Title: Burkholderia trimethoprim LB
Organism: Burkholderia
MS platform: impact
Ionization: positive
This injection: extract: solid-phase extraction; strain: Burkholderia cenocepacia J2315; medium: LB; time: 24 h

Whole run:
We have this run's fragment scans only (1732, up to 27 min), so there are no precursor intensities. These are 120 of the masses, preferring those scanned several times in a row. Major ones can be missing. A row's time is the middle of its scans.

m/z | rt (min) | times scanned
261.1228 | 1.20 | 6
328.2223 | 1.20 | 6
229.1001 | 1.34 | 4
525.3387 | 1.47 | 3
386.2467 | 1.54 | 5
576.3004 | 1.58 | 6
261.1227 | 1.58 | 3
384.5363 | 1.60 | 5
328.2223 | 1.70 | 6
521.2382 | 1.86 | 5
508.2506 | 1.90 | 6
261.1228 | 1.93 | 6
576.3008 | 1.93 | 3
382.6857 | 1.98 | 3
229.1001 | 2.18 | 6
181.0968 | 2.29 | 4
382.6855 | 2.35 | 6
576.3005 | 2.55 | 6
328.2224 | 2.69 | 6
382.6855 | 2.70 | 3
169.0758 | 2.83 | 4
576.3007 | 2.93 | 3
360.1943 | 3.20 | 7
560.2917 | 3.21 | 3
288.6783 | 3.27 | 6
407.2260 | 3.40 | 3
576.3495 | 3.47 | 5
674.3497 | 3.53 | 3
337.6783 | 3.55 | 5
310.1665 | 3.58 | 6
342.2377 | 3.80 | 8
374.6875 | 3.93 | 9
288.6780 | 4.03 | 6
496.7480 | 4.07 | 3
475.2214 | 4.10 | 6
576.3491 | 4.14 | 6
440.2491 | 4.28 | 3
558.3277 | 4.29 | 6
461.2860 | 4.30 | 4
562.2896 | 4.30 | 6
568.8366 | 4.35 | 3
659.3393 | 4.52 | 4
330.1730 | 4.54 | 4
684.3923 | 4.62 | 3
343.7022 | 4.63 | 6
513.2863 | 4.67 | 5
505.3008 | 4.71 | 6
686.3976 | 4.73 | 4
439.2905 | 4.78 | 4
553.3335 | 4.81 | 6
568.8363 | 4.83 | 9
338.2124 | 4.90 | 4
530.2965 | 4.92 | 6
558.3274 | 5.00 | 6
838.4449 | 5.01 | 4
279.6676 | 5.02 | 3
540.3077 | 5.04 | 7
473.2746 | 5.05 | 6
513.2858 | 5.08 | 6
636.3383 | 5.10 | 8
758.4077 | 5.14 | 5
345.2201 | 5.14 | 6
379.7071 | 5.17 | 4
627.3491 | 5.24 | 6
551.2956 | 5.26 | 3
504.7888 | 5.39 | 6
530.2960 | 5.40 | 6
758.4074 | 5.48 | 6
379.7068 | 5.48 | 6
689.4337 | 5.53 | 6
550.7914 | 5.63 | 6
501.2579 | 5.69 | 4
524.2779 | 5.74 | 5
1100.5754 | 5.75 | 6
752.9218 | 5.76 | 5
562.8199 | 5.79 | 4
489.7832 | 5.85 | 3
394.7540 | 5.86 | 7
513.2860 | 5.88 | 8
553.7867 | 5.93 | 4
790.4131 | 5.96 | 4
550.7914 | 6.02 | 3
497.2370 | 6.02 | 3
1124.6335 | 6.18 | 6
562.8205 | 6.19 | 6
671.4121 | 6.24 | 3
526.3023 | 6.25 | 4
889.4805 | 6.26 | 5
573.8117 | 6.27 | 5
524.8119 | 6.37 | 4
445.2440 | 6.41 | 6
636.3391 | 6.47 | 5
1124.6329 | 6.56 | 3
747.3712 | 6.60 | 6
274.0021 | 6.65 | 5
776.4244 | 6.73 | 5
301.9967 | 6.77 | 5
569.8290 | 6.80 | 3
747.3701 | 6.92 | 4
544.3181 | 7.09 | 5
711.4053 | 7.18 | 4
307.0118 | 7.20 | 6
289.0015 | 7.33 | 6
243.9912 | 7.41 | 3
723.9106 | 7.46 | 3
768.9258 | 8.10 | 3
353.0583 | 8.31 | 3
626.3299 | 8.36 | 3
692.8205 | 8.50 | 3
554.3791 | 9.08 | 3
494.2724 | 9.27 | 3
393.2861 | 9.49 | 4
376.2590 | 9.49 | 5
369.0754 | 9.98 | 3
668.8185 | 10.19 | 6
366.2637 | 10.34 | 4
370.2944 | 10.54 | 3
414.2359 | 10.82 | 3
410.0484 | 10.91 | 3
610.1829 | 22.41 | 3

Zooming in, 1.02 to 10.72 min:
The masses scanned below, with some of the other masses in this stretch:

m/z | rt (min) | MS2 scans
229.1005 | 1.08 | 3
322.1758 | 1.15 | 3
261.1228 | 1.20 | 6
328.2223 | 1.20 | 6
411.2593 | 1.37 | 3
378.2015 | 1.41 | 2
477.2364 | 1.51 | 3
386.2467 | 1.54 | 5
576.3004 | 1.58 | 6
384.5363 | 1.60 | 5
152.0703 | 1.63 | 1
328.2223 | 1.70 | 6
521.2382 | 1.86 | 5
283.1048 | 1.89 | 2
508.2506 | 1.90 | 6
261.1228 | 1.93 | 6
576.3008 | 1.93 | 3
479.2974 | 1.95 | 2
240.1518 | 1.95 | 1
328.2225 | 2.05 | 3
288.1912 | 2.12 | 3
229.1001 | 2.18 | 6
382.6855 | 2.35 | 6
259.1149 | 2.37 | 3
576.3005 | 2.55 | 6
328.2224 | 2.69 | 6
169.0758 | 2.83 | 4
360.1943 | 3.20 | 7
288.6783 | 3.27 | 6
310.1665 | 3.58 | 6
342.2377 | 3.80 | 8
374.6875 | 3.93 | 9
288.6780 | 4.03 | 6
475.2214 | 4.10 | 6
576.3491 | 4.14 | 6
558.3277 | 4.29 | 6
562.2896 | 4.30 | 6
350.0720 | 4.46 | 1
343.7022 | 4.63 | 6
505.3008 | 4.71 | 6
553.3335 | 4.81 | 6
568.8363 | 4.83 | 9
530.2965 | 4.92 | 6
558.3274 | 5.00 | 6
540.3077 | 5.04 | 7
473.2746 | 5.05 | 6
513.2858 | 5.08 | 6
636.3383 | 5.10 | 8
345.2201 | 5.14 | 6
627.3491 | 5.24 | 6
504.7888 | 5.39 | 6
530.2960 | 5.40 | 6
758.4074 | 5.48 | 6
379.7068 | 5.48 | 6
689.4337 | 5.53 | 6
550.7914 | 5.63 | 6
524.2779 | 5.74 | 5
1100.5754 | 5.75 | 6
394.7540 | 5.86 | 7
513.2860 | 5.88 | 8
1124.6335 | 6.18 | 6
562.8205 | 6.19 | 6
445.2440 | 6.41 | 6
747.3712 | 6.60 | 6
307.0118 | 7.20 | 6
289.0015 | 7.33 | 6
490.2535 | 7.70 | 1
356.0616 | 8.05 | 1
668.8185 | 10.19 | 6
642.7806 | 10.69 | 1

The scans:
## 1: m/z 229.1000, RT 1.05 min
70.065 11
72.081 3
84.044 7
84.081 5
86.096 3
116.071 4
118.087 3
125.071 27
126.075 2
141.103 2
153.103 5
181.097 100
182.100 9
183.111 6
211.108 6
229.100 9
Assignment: Tentatively cyclo(methionylpropyl), CSCCC1NC(=O)C2CCCN2C1=O or a related isomer (C10H16N2O2S, [M+H]+). Estimated probability 0.59.
Peak formulas, by exact mass:
- 229.100 C10H17N2O2S+ precursor
- 181.097 C9H13N2O2+
- 153.103 C8H13N2O+
- 125.071 C6H9N2O+
- 116.071 C5H10NO2+
- 84.081 C5H10N+
- 84.044 C4H6NO+
- 70.065 C4H8N+

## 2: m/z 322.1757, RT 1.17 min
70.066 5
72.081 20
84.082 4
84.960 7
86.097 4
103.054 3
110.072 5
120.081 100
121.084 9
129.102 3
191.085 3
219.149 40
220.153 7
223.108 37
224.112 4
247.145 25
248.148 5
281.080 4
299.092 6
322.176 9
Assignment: [M+H]+ of C16H23N3O4; probably Val-Phe-Gly, CC(C)C(N)C(=O)NC(Cc1ccccc1)C(=O)NCC(=O)O or a near isomer. Estimated probability 0.77. Class: Polypeptides.
Peak formulas, by exact mass:
- 322.176 C16H24N3O4+ precursor
- 247.145 C14H19N2O2+
- 223.108 C11H15N2O3+
- 219.149 C13H19N2O+
- 120.081 C8H10N+
- 110.072 C5H8N3+
- 72.081 C4H10N+
- 70.066 C4H8N+

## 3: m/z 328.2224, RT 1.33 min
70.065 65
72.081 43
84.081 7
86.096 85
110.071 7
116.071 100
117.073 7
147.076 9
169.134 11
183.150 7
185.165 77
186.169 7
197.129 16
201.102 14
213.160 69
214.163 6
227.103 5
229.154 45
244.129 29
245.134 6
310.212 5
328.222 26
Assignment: Ion C16H30N3O4+, likely [M+H]+ of C16H29N3O4; structure open. Estimated probability 0.96.
Candidates for C16H29N3O4 [M+H]+, with the chance of each:
- Ile-Val-Pro, CCC(C)C(N)C(=O)NC(C(=O)N1CCCC1C(=O)O)C(C)C 0.10
- Val-Ile-Pro, CCC(C)C(NC(=O)C(N)C(C)C)C(=O)N1CCCC1C(=O)O 0.08
- Leu-Val-Pro, CC(C)CC(N)C(=O)NC(C(=O)N1CCCC1C(=O)O)C(C)C 0.06
- Val-Leu-Pro, CC(C)CC(NC(=O)C(N)C(C)C)C(=O)N1CCCC1C(=O)O 0.04
- not listed 0.72
Peak formulas, by exact mass:
- 328.222 C16H30N3O4+ precursor
- 310.212 C16H28N3O3+
- 244.129 C10H18N3O4+
- 229.154 C11H21N2O3+
- 227.103 C10H15N2O4+
- 213.160 C11H21N2O2+
- 197.129 C10H17N2O2+
- 185.165 C10H21N2O+
- 183.150 C10H19N2O+
- 169.134 C9H17N2O+
- 147.076 C5H11N2O3+
- 116.071 C5H10NO2+
- 110.071 C5H8N3+
- 86.096 C5H12N+
- 84.081 C5H10N+
- 72.081 C4H10N+
- 70.065 C4H8N+

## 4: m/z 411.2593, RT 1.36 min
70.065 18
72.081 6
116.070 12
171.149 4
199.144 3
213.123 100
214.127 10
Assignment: [M+H]+ of C20H34N4O5; probably CC(C)C(N)C(=O)NC(C(=O)N1CCCC1C(=O)N1CCCC1C(=O)O)C(C)C or a near isomer. Estimated probability 0.76. Class: Polypeptides.
Peak formulas, by exact mass:
- 213.123 C10H17N2O3+
- 171.149 C9H19N2O+
- 116.070 C5H10NO2+
- 72.081 C4H10N+
- 70.065 C4H8N+

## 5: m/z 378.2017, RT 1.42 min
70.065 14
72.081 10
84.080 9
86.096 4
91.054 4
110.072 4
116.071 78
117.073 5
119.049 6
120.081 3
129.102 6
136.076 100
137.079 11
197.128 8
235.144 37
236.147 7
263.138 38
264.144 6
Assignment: Ion C19H28N3O5+, likely [M+H]+ of C19H27N3O5; structure open. Estimated probability 0.98. Class: Carboxylic acids and derivatives.
Candidates for C19H27N3O5 [M+H]+, with the chance of each:
- Val-Tyr-Pro, CC(C)C(N)C(=O)NC(Cc1ccc(O)cc1)C(=O)N1CCCC1C(=O)O 0.27
- Tyr-Val-Pro, CC(C)C(NC(=O)C(N)Cc1ccc(O)cc1)C(=O)N1CCCC1C(=O)O 0.20
- not listed 0.53
Peak formulas, by exact mass:
- 263.138 C14H19N2O3+
- 235.144 C13H19N2O2+
- 197.128 C10H17N2O2+
- 136.076 C8H10NO+
- 129.102 C6H13N2O+
- 119.049 C8H7O+
- 116.071 C5H10NO2+
- 110.072 C5H8N3+
- 86.096 C5H12N+
- 84.080 C5H10N+
- 72.081 C4H10N+
- 70.065 C4H8N+

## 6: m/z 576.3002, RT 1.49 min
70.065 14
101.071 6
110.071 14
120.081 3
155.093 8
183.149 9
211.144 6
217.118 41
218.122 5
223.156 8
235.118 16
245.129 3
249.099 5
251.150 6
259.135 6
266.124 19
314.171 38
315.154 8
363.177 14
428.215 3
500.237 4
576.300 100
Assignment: Ion formula probably C23H42N7O10+. This spectrum alone may not be enough to confirm it. Estimated probability 0.56.
Peak formulas, by exact mass:
- 576.300 C23H42N7O10+ precursor
- 363.177 C15H27N2O8+
- 315.154 C14H23N2O6+
- 314.171 C14H24N3O5+
- 259.135 C19H17N+•
- 251.150 C12H19N4O2+
- 249.099 C11H13N4O3+
- 245.129 C14H17N2O2+
- 223.156 C11H19N4O+
- 217.118 C9H17N2O4+
- 211.144 C11H19N2O2+
- 183.149 C10H19N2O+
- 155.093 C6H11N4O+
- 120.081 C8H10N+
- 110.071 C5H8N3+
- 101.071 C4H9N2O+
- 70.065 C4H8N+

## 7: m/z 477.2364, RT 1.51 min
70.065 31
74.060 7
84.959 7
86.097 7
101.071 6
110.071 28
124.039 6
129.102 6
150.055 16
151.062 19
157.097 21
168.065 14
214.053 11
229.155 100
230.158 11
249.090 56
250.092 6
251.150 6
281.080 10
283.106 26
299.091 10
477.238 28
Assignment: Ion C20H37N4O7S+, likely [M+H]+ of C20H36N4O7S; structure open. Estimated probability 0.78.
Peak formulas, by exact mass:
- 477.238 C20H37N4O7S+ precursor
- 299.091 C9H19N2O7S+
- 283.106 C13H17NO6+•
- 281.080 C9H17N2O6S+
- 229.155 C11H21N2O3+
- 214.053 C9H12NO3S+
- 168.065 C8H10NO3+
- 157.097 C7H13N2O2+
- 151.062 C6H7N4O+
- 150.055 C8H8NO2+
- 129.102 C6H13N2O+
- 124.039 C6H6NO2+
- 110.071 C5H8N3+
- 101.071 C4H9N2O+
- 86.097 C5H12N+
- 74.060 C3H8NO+
- 70.065 C4H8N+

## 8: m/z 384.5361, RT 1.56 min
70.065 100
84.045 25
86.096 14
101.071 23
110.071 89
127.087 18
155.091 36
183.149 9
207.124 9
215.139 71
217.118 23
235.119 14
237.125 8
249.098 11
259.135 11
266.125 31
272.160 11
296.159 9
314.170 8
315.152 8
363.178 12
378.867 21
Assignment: Small ions: 127.087 C6H11N2O+, 110.071 C5H8N3+, 101.071 C4H9N2O+, 86.096 C5H12N+, 84.045 C4H6NO+, 70.065 C4H8N+.

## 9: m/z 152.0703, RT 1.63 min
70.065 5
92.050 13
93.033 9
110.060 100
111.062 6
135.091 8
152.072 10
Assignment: [M+H]+ of C8H9NO2, probably Acetaminophen, CC(=O)Nc1ccc(O)cc1. Estimated probability 0.89.
Candidates for C8H9NO2 [M+H]+, with the chance of each:
- Acetaminophen, CC(=O)Nc1ccc(O)cc1 0.89
- not listed 0.11
Peak formulas, by exact mass:
- 152.072 C8H10NO2+ precursor
- 110.060 C6H8NO+
- 93.033 C6H5O+ (piece *c1ccc(O)cc1)
- 92.050 C6H6N+
- 70.065 C4H8N+

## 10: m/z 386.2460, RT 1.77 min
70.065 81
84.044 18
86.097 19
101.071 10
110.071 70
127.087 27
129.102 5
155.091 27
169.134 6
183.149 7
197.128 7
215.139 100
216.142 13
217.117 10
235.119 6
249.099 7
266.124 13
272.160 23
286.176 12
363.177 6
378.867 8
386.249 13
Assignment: Small ions: 169.134 C9H17N2O+, 129.102 C6H13N2O+, 127.087 C6H11N2O+, 110.071 C5H8N3+, 101.071 C4H9N2O+, 86.097 C5H12N+, 84.044 C4H6NO+, 70.065 C4H8N+. Tentative formulas, best first: C19H36N3O3S+ 0.32.

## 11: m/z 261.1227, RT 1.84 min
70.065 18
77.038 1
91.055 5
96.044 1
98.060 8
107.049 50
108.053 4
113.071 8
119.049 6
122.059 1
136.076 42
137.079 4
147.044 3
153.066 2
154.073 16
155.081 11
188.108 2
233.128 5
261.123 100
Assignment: Putatively cyclo(tyrosyl-prolyl) (C14H16N2O3, [M+H]+): c1(O)ccc(CC2N=C(O)C3CCCN3C2=O)cc1.
Peak formulas, by exact mass:
- 261.123 C14H17N2O3+ precursor
- 233.128 C13H17N2O2+
- 188.108 C12H14NO+
- 155.081 C7H11N2O2+ (piece *C1N=C(O)C2CCCN2C1=O)
- 154.073 C7H10N2O2+•
- 153.066 C7H9N2O2+ (piece *C1N=C(O)C2CCCN2C1=O)
- 147.044 C9H7O2+
- 136.076 C8H10NO+ tyrosine immonium
- 122.059 C7H8NO+
- 119.049 C8H7O+
- 113.071 C5H9N2O+
- 107.049 C7H7O+ hydroxybenzyl
- 98.060 C5H8NO+
- 96.044 C5H6NO+
- 91.055 C7H7+ benzyl/tropylium
- 77.038 C6H5+ phenyl
- 70.065 C4H8N+ pyrrolinium (proline/pyrrolidine immonium)

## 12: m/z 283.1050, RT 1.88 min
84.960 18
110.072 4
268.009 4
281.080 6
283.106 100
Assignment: Appears at about the same time as scan 11, and the two masses fit one molecule, C14H16N2O3, as [M+H]+ there and [M+Na]+ here. That would make the ion C14H16N2NaO3+.

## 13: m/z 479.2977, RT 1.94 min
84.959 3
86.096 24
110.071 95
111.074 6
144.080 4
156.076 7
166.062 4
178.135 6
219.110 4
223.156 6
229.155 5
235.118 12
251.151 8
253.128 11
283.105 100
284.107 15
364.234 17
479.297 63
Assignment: Ion C23H39N6O5+, likely [M+H]+ of C23H38N6O5; structure open. Estimated probability 0.99. Class: Polypeptides.
Candidates for C23H38N6O5 [M+H]+, with the chance of each:
- CC(C)CC(N)C(=O)NC(CC(C)C)C(=O)NC(Cc1cnc[nH]1)C(=O)N1CCCC1C(=O)O (in silico) 0.04
- CCC(C)C(N)C(=O)NC(CC(C)C)C(=O)NC(Cc1cnc[nH]1)C(=O)N1CCCC1C(=O)O (in silico) 0.03
- CCC(C)C(NC(=O)C(N)CC(C)C)C(=O)NC(Cc1cnc[nH]1)C(=O)N1CCCC1C(=O)O (in silico) 0.03
- not listed 0.90
Peak formulas, by exact mass:
- 479.297 C23H39N6O5+ precursor
- 364.234 C18H30N5O3+
- 253.128 C11H17N4O3+
- 251.151 C12H19N4O2+
- 235.118 C11H15N4O2+
- 229.155 C11H21N2O3+
- 178.135 C10H16N3+
- 156.076 C6H10N3O2+
- 110.071 C5H8N3+
- 86.096 C5H12N+

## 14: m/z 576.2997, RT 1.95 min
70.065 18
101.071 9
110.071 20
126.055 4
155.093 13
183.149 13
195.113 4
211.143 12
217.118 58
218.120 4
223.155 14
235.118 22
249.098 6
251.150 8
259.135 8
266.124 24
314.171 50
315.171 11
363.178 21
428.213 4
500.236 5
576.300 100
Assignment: Ion formula probably C23H42N7O10+. This spectrum alone may not be enough to confirm it. Estimated probability 0.57.
Peak formulas, by exact mass:
- 576.300 C23H42N7O10+ precursor
- 500.236 C21H34N5O9+
- 428.213 C18H30N5O7+
- 363.178 C15H27N2O8+
- 315.171 C18H23N2O3+
- 223.155 C11H19N4O+
- 217.118 C9H17N2O4+
- 211.143 C11H19N2O2+
- 195.113 C10H15N2O2+
- 183.149 C10H19N2O+
- 155.093 C6H11N4O+
- 126.055 C6H8NO2+
- 110.071 C5H8N3+
- 101.071 C4H9N2O+
- 70.065 C4H8N+

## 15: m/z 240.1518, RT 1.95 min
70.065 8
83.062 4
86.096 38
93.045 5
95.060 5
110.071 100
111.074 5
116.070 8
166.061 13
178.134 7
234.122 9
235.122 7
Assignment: Small ions: 110.071 C5H8N3+, 86.096 C5H12N+, 70.065 C4H8N+. Tentative formulas, best first: C12H22N3S+ 0.13.

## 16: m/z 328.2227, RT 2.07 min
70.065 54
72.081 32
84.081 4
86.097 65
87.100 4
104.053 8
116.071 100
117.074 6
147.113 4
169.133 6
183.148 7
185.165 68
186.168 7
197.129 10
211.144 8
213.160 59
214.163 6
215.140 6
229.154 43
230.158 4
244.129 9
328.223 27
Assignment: Ion C16H30N3O4+, likely [M+H]+ of C16H29N3O4; structure open. Estimated probability 0.97. Class: Carboxylic acids and derivatives.
Candidates for C16H29N3O4 [M+H]+, with the chance of each:
- Ile-Val-Pro, CCC(C)C(N)C(=O)NC(C(=O)N1CCCC1C(=O)O)C(C)C 0.10
- Val-Ile-Pro, CCC(C)C(NC(=O)C(N)C(C)C)C(=O)N1CCCC1C(=O)O 0.08
- Leu-Val-Pro, CC(C)CC(N)C(=O)NC(C(=O)N1CCCC1C(=O)O)C(C)C 0.06
- Val-Leu-Pro, CC(C)CC(NC(=O)C(N)C(C)C)C(=O)N1CCCC1C(=O)O 0.04
- not listed 0.72
Peak formulas, by exact mass:
- 328.223 C16H30N3O4+ precursor
- 244.129 C10H18N3O4+
- 229.154 C11H21N2O3+
- 215.140 C10H19N2O3+
- 213.160 C11H21N2O2+
- 211.144 C11H19N2O2+
- 197.129 C10H17N2O2+
- 185.165 C10H21N2O+
- 183.148 C10H19N2O+
- 169.133 C9H17N2O+
- 147.113 C6H15N2O2+
- 116.071 C5H10NO2+
- 86.097 C5H12N+
- 84.081 C5H10N+
- 72.081 C4H10N+
- 70.065 C4H8N+

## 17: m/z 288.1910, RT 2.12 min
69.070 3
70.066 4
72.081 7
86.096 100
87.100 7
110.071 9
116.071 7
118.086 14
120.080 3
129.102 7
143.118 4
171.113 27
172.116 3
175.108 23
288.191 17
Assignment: Tentatively Ile-Gly-Val, CCC(C)C(N)C(=O)NCC(=O)NC(C(=O)O)C(C)C or a related isomer (C13H25N3O4, [M+H]+). Estimated probability 0.56. Class: Polypeptides.
Peak formulas, by exact mass:
- 288.191 C13H26N3O4+ precursor
- 175.108 C7H15N2O3+
- 171.113 C8H15N2O2+
- 143.118 C7H15N2O+
- 129.102 C6H13N2O+
- 118.086 C5H12NO2+
- 116.071 C5H10NO2+
- 110.071 C5H8N3+
- 86.096 C5H12N+
- 72.081 C4H10N+
- 70.066 C4H8N+

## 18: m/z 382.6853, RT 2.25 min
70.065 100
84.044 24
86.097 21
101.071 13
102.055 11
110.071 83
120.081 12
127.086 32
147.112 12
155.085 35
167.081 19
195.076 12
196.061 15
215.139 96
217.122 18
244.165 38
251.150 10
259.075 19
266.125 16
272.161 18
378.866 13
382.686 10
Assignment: Small ions: 155.085 C12H11+, 147.112 C6H15N2O2+, 127.086 C6H11N2O+, 120.081 C8H10N+, 110.071 C5H8N3+, 102.055 C4H8NO2+, 101.071 C4H9N2O+, 86.097 C5H12N+, 84.044 C4H6NO+, 70.065 C4H8N+.

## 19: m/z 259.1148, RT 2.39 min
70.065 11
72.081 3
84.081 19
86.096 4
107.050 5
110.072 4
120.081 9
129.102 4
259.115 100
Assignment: Small ions: 129.102 C6H13N2O+, 120.081 C8H10N+, 107.050 C7H7O+, 86.096 C5H12N+, 72.081 C4H10N+, 70.065 C4H8N+. Tentative formulas, best first: C8H15N6O4+ 0.29.

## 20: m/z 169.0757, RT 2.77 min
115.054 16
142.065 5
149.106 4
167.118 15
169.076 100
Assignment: Tentatively Norharman, c1ccc2c(c1)[nH]c1cnccc12 or a related isomer (C11H8N2, [M+H]+). Estimated probability 0.54. Class: Indoles and derivatives.
Candidates for C11H8N2 [M+H]+, with the chance of each:
- Norharman, c1ccc2c(c1)[nH]c1cnccc12 0.43
- 5-Carboline, c1ccc2c(c1)[nH]c1ccncc12 0.04
- not listed 0.53
Peak formulas, by exact mass:
- 169.076 C11H9N2+ precursor
- 142.065 C10H8N+
- 115.054 C9H7+

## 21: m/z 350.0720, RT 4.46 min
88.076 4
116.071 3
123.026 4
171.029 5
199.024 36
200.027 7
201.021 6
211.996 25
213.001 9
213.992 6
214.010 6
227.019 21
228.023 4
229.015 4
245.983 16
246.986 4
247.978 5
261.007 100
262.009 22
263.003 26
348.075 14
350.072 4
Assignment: Ion formula probably C14H22NO3S3+. What was isolated is the M+2 isotope of that ion. Estimated probability 0.54.

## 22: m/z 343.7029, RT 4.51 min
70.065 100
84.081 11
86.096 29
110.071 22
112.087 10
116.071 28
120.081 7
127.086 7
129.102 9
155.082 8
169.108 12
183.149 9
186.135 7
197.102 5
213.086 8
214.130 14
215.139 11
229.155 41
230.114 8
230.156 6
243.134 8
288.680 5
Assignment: Small ions: 120.081 C8H10N+, 116.071 C5H10NO2+, 112.087 C5H10N3+, 110.071 C5H8N3+, 86.096 C5H12N+, 84.081 C5H10N+, 70.065 C4H8N+.

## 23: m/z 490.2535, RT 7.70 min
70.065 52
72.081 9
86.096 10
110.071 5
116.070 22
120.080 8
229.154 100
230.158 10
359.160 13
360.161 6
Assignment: Small ions: 120.080 C8H10N+, 116.070 C5H10NO2+, 110.071 C5H8N3+, 86.096 C5H12N+, 72.081 C4H10N+, 70.065 C4H8N+. Tentative formulas, best first: C25H36N3O7+ 0.37.

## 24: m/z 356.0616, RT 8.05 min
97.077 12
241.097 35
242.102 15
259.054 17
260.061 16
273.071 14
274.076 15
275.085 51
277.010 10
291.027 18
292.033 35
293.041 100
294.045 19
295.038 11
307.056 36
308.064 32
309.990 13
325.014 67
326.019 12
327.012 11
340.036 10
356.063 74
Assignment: Ion formula probably C15H19N2O2S3+. What was isolated is the M+1 isotope of that ion. Estimated probability 0.63.

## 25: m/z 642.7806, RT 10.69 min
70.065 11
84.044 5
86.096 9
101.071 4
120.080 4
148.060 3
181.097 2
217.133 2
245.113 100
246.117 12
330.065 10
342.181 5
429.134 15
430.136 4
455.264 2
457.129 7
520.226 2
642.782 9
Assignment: Small ions: 86.096 C5H12N+, 70.065 C4H8N+.

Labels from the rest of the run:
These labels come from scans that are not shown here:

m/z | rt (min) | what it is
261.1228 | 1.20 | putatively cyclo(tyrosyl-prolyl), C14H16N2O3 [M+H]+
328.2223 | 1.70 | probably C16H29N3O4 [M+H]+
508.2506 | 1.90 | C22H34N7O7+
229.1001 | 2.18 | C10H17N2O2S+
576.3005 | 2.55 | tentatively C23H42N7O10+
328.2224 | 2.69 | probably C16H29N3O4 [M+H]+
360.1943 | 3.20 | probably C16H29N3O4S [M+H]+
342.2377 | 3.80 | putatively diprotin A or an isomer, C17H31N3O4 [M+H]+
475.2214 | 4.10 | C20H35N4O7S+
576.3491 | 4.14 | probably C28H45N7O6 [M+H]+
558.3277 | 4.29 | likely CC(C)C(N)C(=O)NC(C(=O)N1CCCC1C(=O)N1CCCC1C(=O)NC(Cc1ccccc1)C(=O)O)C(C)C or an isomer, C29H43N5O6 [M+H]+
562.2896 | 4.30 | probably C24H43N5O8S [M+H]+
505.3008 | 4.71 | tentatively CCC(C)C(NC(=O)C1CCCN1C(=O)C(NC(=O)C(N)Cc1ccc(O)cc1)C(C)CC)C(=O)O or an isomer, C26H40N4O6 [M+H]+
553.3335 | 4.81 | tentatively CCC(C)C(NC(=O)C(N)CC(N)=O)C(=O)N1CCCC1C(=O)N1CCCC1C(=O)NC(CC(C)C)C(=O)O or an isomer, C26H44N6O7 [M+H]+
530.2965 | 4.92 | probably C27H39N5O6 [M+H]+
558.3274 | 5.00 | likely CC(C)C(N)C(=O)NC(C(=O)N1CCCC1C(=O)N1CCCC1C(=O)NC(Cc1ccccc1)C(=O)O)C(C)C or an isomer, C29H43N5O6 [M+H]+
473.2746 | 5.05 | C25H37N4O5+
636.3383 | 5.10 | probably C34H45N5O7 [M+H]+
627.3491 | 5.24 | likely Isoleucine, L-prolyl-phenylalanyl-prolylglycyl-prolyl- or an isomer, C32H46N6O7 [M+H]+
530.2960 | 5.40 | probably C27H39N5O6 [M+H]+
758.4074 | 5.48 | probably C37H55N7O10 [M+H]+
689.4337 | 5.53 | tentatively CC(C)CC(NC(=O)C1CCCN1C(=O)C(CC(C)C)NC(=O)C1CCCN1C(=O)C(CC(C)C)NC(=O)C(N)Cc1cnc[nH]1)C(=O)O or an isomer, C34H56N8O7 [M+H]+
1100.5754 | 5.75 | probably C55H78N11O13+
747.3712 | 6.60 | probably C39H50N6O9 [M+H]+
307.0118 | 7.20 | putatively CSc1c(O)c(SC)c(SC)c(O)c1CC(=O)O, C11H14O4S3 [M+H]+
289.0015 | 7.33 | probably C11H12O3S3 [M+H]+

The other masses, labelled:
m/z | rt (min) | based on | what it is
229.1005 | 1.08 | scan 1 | tentatively cyclo(methionylpropyl) or an isomer, C10H16N2O2S [M+H]+
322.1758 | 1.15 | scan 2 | likely Val-Phe-Gly or an isomer, C16H23N3O4 [M+H]+
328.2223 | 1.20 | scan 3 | probably C16H29N3O4 [M+H]+
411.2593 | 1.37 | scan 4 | likely CC(C)C(N)C(=O)NC(C(=O)N1CCCC1C(=O)N1CCCC1C(=O)O)C(C)C or an isomer, C20H34N4O5 [M+H]+
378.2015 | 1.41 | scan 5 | probably C19H27N3O5 [M+H]+
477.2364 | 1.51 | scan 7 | probably C20H36N4O7S [M+H]+
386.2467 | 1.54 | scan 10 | not assigned
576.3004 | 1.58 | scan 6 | tentatively C23H42N7O10+
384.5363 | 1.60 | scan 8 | not assigned
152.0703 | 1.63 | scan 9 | likely Acetaminophen, C8H9NO2 [M+H]+
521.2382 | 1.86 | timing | probably [2M+H]+ of the molecule that gives 261.1228 (putatively cyclo(tyrosyl-prolyl))
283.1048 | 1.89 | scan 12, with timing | probably [M+Na]+ of the molecule that gives 261.1228 (putatively cyclo(tyrosyl-prolyl))
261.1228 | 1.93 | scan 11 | putatively cyclo(tyrosyl-prolyl), C14H16N2O3 [M+H]+
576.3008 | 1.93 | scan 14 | tentatively C23H42N7O10+
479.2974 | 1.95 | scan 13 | probably C23H38N6O5 [M+H]+
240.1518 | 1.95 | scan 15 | not assigned
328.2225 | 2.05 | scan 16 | probably C16H29N3O4 [M+H]+
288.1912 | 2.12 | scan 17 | tentatively Ile-Gly-Val or an isomer, C13H25N3O4 [M+H]+
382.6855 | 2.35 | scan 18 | not assigned
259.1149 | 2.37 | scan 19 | not assigned
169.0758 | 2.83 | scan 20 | tentatively Norharman or an isomer, C11H8N2 [M+H]+
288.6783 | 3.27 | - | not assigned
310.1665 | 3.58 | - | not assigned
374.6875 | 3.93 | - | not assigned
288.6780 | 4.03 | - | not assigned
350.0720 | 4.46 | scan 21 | perhaps an isotope peak of C14H22NO3S3+
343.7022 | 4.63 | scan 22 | not assigned
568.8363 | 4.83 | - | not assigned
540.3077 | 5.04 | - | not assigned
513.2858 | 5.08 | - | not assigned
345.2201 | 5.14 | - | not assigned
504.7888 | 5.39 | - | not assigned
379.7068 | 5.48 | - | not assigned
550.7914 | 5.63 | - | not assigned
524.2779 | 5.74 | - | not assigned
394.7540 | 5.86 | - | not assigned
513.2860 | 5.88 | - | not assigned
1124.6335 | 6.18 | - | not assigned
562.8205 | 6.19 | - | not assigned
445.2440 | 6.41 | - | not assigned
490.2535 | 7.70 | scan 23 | not assigned
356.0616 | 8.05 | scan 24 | perhaps an isotope peak of C15H19N2O2S3+
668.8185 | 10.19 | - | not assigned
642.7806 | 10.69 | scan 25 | not assigned

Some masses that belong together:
- At 1.93 min, 3 masses probably come from one molecule, putatively cyclo(tyrosyl-prolyl) (C14H16N2O3): 261.1228 [M+H]+, 283.1048 [M+Na]+ and 521.2382 [2M+H]+.